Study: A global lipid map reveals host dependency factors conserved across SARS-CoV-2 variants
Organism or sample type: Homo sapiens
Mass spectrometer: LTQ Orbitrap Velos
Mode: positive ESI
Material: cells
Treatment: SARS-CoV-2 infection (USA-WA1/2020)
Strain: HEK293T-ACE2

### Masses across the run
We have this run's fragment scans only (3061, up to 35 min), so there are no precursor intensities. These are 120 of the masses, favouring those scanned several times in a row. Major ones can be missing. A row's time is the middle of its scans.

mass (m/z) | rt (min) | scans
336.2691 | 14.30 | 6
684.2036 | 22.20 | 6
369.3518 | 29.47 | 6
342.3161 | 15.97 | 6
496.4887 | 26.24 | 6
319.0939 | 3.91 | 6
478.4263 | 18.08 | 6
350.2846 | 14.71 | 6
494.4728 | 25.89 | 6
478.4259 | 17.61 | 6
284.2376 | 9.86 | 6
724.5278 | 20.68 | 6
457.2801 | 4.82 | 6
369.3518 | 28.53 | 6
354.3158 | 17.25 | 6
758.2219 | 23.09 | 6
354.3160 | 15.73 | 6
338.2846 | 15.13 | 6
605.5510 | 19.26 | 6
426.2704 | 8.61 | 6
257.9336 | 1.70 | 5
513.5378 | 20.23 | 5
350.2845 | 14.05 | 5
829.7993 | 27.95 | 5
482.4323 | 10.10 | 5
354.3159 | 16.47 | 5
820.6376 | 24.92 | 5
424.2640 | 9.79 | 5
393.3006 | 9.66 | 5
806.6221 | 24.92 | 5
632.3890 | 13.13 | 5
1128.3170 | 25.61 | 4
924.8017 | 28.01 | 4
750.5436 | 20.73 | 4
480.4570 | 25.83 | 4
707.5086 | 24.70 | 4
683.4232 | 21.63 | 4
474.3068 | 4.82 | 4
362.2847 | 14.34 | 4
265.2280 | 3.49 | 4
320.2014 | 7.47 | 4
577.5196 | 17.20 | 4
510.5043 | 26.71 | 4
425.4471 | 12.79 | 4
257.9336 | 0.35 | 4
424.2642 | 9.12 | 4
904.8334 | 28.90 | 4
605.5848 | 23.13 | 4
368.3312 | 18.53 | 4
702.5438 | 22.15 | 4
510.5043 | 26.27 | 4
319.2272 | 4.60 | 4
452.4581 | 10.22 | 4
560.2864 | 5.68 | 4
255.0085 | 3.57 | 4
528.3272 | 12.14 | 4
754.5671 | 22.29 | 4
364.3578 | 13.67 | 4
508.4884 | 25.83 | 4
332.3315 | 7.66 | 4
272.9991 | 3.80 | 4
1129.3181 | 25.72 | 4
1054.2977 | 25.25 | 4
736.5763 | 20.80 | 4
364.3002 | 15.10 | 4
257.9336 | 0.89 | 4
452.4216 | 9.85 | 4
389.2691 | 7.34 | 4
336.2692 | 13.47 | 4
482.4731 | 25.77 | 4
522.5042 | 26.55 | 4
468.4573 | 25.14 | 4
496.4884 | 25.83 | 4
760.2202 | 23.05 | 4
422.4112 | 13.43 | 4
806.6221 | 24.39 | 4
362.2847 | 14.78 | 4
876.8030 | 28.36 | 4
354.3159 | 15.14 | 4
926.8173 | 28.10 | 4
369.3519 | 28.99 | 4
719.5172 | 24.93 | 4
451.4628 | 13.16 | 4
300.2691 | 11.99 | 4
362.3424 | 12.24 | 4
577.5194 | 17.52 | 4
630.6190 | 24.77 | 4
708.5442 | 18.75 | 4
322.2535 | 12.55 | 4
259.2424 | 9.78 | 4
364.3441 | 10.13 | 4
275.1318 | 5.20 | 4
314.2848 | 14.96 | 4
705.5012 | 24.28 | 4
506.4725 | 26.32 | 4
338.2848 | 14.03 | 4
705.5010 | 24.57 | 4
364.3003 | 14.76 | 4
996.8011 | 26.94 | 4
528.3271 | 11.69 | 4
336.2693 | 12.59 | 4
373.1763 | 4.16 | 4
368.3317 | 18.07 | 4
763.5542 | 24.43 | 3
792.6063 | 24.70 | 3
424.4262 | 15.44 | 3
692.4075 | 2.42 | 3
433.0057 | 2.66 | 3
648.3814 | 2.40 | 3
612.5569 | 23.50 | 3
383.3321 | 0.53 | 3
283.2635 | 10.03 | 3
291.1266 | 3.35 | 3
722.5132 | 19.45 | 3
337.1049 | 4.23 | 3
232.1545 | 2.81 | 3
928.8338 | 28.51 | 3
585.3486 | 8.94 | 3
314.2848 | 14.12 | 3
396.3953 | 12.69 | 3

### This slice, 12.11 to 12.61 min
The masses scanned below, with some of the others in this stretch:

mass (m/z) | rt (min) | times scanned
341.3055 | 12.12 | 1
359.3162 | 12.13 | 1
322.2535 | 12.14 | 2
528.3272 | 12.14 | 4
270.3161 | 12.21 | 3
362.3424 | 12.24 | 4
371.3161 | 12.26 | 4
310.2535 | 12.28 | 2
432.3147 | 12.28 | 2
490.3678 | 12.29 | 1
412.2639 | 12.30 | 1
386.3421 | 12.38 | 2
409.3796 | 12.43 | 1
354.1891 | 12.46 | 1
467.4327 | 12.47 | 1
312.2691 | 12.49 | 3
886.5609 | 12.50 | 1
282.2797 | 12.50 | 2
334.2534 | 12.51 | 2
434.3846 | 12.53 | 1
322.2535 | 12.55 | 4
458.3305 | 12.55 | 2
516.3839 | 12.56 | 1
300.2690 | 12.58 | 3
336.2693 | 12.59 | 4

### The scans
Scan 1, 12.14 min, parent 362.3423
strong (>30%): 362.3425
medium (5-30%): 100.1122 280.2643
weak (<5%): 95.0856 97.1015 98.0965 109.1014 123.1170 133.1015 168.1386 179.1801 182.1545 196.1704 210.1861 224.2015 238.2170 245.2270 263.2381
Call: A weak lead: FA 18:2 amide of cyclohexylamine, C24H43NO, [M+H]+.
Peak formulas, by exact mass:
  95.0856 C7H11+
  97.1015 C7H13+
  98.0965 C6H12N+
  100.1122 C6H14N+
  109.1014 C8H13+
  123.1170 C9H15+
  133.1015 C10H13+
  168.1386 C10H18NO+
  179.1801 C13H23+
  182.1545 C11H20NO+
  196.1704 C12H22NO+
  210.1861 C13H24NO+
  224.2015 C14H26NO+
  238.2170 C15H28NO+
  245.2270 C18H29+
  263.2381 C18H31O+
  280.2643 C18H34NO+
  362.3425 C24H44NO+ precursor

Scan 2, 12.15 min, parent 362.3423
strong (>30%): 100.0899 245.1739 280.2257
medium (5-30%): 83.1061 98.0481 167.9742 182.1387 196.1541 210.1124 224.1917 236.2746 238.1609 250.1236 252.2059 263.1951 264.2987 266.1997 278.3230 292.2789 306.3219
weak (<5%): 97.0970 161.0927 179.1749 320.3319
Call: The ion is C24H44NO+. A better scan would help confirm this. Much of the strong signal is not assigned to this ion.

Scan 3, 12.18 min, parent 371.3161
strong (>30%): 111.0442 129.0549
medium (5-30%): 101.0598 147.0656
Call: [M+H]+ of C22H42O4, probably Di(2-ethylhexyl) adipate, CCCCC(CC)COC(=O)CCCCC(=O)OCC(CC)CCCC.
Candidates for C22H42O4 [M+H]+, with the chance of each:
  Di(2-ethylhexyl) adipate, CCCCC(CC)COC(=O)CCCCC(=O)OCC(CC)CCCC: 76%
  Dioctyl adipate, CCCCCCCCOC(=O)CCCCC(=O)OCCCCCCCC: 7%
  not listed: 17%
Peak formulas, by exact mass:
  101.0598 C5H9O2+
  111.0442 C6H7O2+
  129.0549 C6H9O3+
  147.0656 C6H11O4+

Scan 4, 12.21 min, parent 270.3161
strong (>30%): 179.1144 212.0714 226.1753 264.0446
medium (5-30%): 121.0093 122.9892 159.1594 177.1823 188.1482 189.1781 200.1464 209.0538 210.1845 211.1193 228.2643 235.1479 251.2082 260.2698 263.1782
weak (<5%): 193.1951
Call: Best ion formula, uncertain: C18H40N+. Much of the strong signal is not assigned to this ion.

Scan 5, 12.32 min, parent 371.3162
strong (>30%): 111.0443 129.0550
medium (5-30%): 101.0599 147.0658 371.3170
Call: [M+H]+ of C22H42O4, probably Di(2-ethylhexyl) adipate, CCCCC(CC)COC(=O)CCCCC(=O)OCC(CC)CCCC. Likely class: Fatty Acyls.
Candidates for C22H42O4 [M+H]+, with the chance of each:
  Di(2-ethylhexyl) adipate, CCCCC(CC)COC(=O)CCCCC(=O)OCC(CC)CCCC: 76%
  Dioctyl adipate, CCCCCCCCOC(=O)CCCCC(=O)OCCCCCCCC: 7%
  not listed: 17%
Peak formulas, by exact mass:
  101.0599 C5H9O2+
  111.0443 C6H7O2+
  129.0550 C6H9O3+
  147.0658 C6H11O4+
  371.3170 C22H43O4+ precursor

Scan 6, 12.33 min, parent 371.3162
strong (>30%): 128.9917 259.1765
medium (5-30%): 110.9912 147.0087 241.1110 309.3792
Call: The ion is C22H43O4+. A better scan would help confirm this. Much of the strong signal is not assigned to this ion.

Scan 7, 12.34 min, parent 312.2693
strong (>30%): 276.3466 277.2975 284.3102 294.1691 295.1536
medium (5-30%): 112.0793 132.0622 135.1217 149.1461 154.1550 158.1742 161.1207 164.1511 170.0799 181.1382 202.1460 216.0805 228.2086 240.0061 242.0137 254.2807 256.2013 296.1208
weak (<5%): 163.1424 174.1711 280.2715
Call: Best ion formula, uncertain: C22H34N+. Possibly formed in the source. Much of the strong signal is not assigned to this ion.

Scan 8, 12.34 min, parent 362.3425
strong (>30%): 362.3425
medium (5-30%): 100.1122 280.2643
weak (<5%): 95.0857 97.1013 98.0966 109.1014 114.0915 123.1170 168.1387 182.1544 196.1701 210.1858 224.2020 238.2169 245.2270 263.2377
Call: A weak lead: FA 18:2 amide of cyclohexylamine, C24H43NO, [M+H]+.
Peak formulas, by exact mass:
  95.0857 C7H11+
  97.1013 C7H13+
  98.0966 C6H12N+
  100.1122 C6H14N+
  109.1014 C8H13+
  114.0915 C6H12NO+
  123.1170 C9H15+
  168.1387 C10H18NO+
  182.1544 C11H20NO+
  196.1701 C12H22NO+
  210.1858 C13H24NO+
  224.2020 C14H26NO+
  238.2169 C15H28NO+
  245.2270 C18H29+
  263.2377 C18H31O+
  280.2643 C18H34NO+
  362.3425 C24H44NO+ precursor

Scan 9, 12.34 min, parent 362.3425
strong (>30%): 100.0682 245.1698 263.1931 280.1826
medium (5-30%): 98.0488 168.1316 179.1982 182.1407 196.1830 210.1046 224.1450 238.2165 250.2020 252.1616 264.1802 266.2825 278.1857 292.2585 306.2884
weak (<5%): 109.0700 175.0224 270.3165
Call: Best ion formula, uncertain: C24H44NO+. Much of the strong signal is not assigned to this ion.

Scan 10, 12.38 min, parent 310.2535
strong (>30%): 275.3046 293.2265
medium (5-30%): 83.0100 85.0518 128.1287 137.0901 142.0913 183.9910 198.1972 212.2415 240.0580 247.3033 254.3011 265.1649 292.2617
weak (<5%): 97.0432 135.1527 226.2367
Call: Best ion formula, uncertain: C22H32N+. Much of the strong signal is not assigned to this ion.

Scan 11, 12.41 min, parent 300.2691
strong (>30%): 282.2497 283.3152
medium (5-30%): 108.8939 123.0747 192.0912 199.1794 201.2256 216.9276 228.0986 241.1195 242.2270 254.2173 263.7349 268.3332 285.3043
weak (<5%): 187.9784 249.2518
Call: Best ion formula, uncertain: C21H34N+. A better scan would help confirm this. Much of the strong signal is not assigned to this ion.

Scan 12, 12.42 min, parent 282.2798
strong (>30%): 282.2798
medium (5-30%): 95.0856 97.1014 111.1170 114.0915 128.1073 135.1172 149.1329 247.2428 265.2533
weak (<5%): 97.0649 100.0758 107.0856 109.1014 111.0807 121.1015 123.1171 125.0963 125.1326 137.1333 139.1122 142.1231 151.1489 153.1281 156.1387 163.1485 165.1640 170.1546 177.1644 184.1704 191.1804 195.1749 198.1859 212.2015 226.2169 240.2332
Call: A weak lead: FA 18:1 amide, C18H35NO, [M+H]+.
Peak formulas, by exact mass:
  95.0856 C7H11+
  97.0649 C6H9O+
  97.1014 C7H13+
  100.0758 C5H10NO+
  107.0856 C8H11+
  109.1014 C8H13+
  111.0807 C7H11O+
  111.1170 C8H15+
  114.0915 C6H12NO+
  121.1015 C9H13+
  123.1171 C9H15+
  125.0963 C8H13O+
  125.1326 C9H17+
  128.1073 C7H14NO+
  135.1172 C10H15+
  137.1333 C10H17+
  139.1122 C9H15O+
  142.1231 C8H16NO+
  149.1329 C11H17+
  151.1489 C11H19+
  153.1281 C10H17O+
  156.1387 C9H18NO+
  165.1640 C12H21+
  170.1546 C10H20NO+
  184.1704 C11H22NO+
  195.1749 C13H23O+
  198.1859 C12H24NO+
  212.2015 C13H26NO+
  226.2169 C14H28NO+
  240.2332 C15H30NO+
  247.2428 C18H31+
  265.2533 C18H33O+
  282.2798 C18H36NO+ precursor

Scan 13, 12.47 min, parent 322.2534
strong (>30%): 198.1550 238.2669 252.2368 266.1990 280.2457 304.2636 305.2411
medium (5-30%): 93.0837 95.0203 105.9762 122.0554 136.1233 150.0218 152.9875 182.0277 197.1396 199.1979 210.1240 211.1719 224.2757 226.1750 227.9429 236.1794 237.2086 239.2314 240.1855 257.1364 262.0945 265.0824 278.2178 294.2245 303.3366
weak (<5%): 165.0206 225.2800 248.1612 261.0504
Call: The ion is C23H32N+. A better scan would help confirm this. Much of the strong signal is not assigned to this ion.

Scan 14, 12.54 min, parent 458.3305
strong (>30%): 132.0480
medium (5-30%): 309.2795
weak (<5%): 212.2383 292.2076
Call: Formula candidates: C25H48NO4S+, score 0.78. If right, neutral C25H47NO4S, [M+H]+. Under C25H48NO4S+: assigned ions: 309.2795 C20H37O2+, 212.2383 C14H30N+, 132.0480 C5H10NOS+. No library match.

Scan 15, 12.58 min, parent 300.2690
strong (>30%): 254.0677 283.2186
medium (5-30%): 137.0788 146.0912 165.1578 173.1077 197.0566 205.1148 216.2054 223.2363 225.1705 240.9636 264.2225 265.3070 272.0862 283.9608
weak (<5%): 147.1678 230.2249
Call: Best ion formula, uncertain: C21H34N+. A better scan would help confirm this. Much of the strong signal is not assigned to this ion.

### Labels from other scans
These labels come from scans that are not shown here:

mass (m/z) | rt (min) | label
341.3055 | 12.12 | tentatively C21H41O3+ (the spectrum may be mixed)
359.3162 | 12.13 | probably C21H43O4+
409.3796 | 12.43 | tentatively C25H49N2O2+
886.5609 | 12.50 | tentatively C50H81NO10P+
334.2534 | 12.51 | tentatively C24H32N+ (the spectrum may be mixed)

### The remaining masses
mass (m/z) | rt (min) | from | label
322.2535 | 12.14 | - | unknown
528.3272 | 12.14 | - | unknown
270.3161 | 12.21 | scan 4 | tentatively C18H40N+ (the spectrum may be mixed)
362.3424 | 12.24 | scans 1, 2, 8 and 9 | tentatively FA 18:2 amide of cyclohexylamine, C24H43NO [M+H]+
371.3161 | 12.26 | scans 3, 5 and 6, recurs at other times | likely Di(2-ethylhexyl) adipate, C22H42O4 [M+H]+, usually a lab contaminant (perhaps background, or a peak's tail)
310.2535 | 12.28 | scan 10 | tentatively C22H32N+ (the spectrum may be mixed)
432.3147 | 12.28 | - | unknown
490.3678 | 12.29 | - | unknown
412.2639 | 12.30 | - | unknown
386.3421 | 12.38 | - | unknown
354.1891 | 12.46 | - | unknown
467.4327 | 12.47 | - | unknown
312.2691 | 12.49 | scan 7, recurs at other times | tentatively C22H34N+ (the spectrum may be mixed) (perhaps background, or a peak's tail)
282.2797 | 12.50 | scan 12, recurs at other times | tentatively FA 18:1 amide, C18H35NO [M+H]+, usually a lab contaminant (perhaps background, or a peak's tail)
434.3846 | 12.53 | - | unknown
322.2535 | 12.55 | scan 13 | probably C23H32N+ (the spectrum may be mixed)
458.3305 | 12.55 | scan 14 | unknown
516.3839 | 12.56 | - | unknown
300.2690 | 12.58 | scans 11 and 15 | tentatively C21H34N+ (the spectrum may be mixed)
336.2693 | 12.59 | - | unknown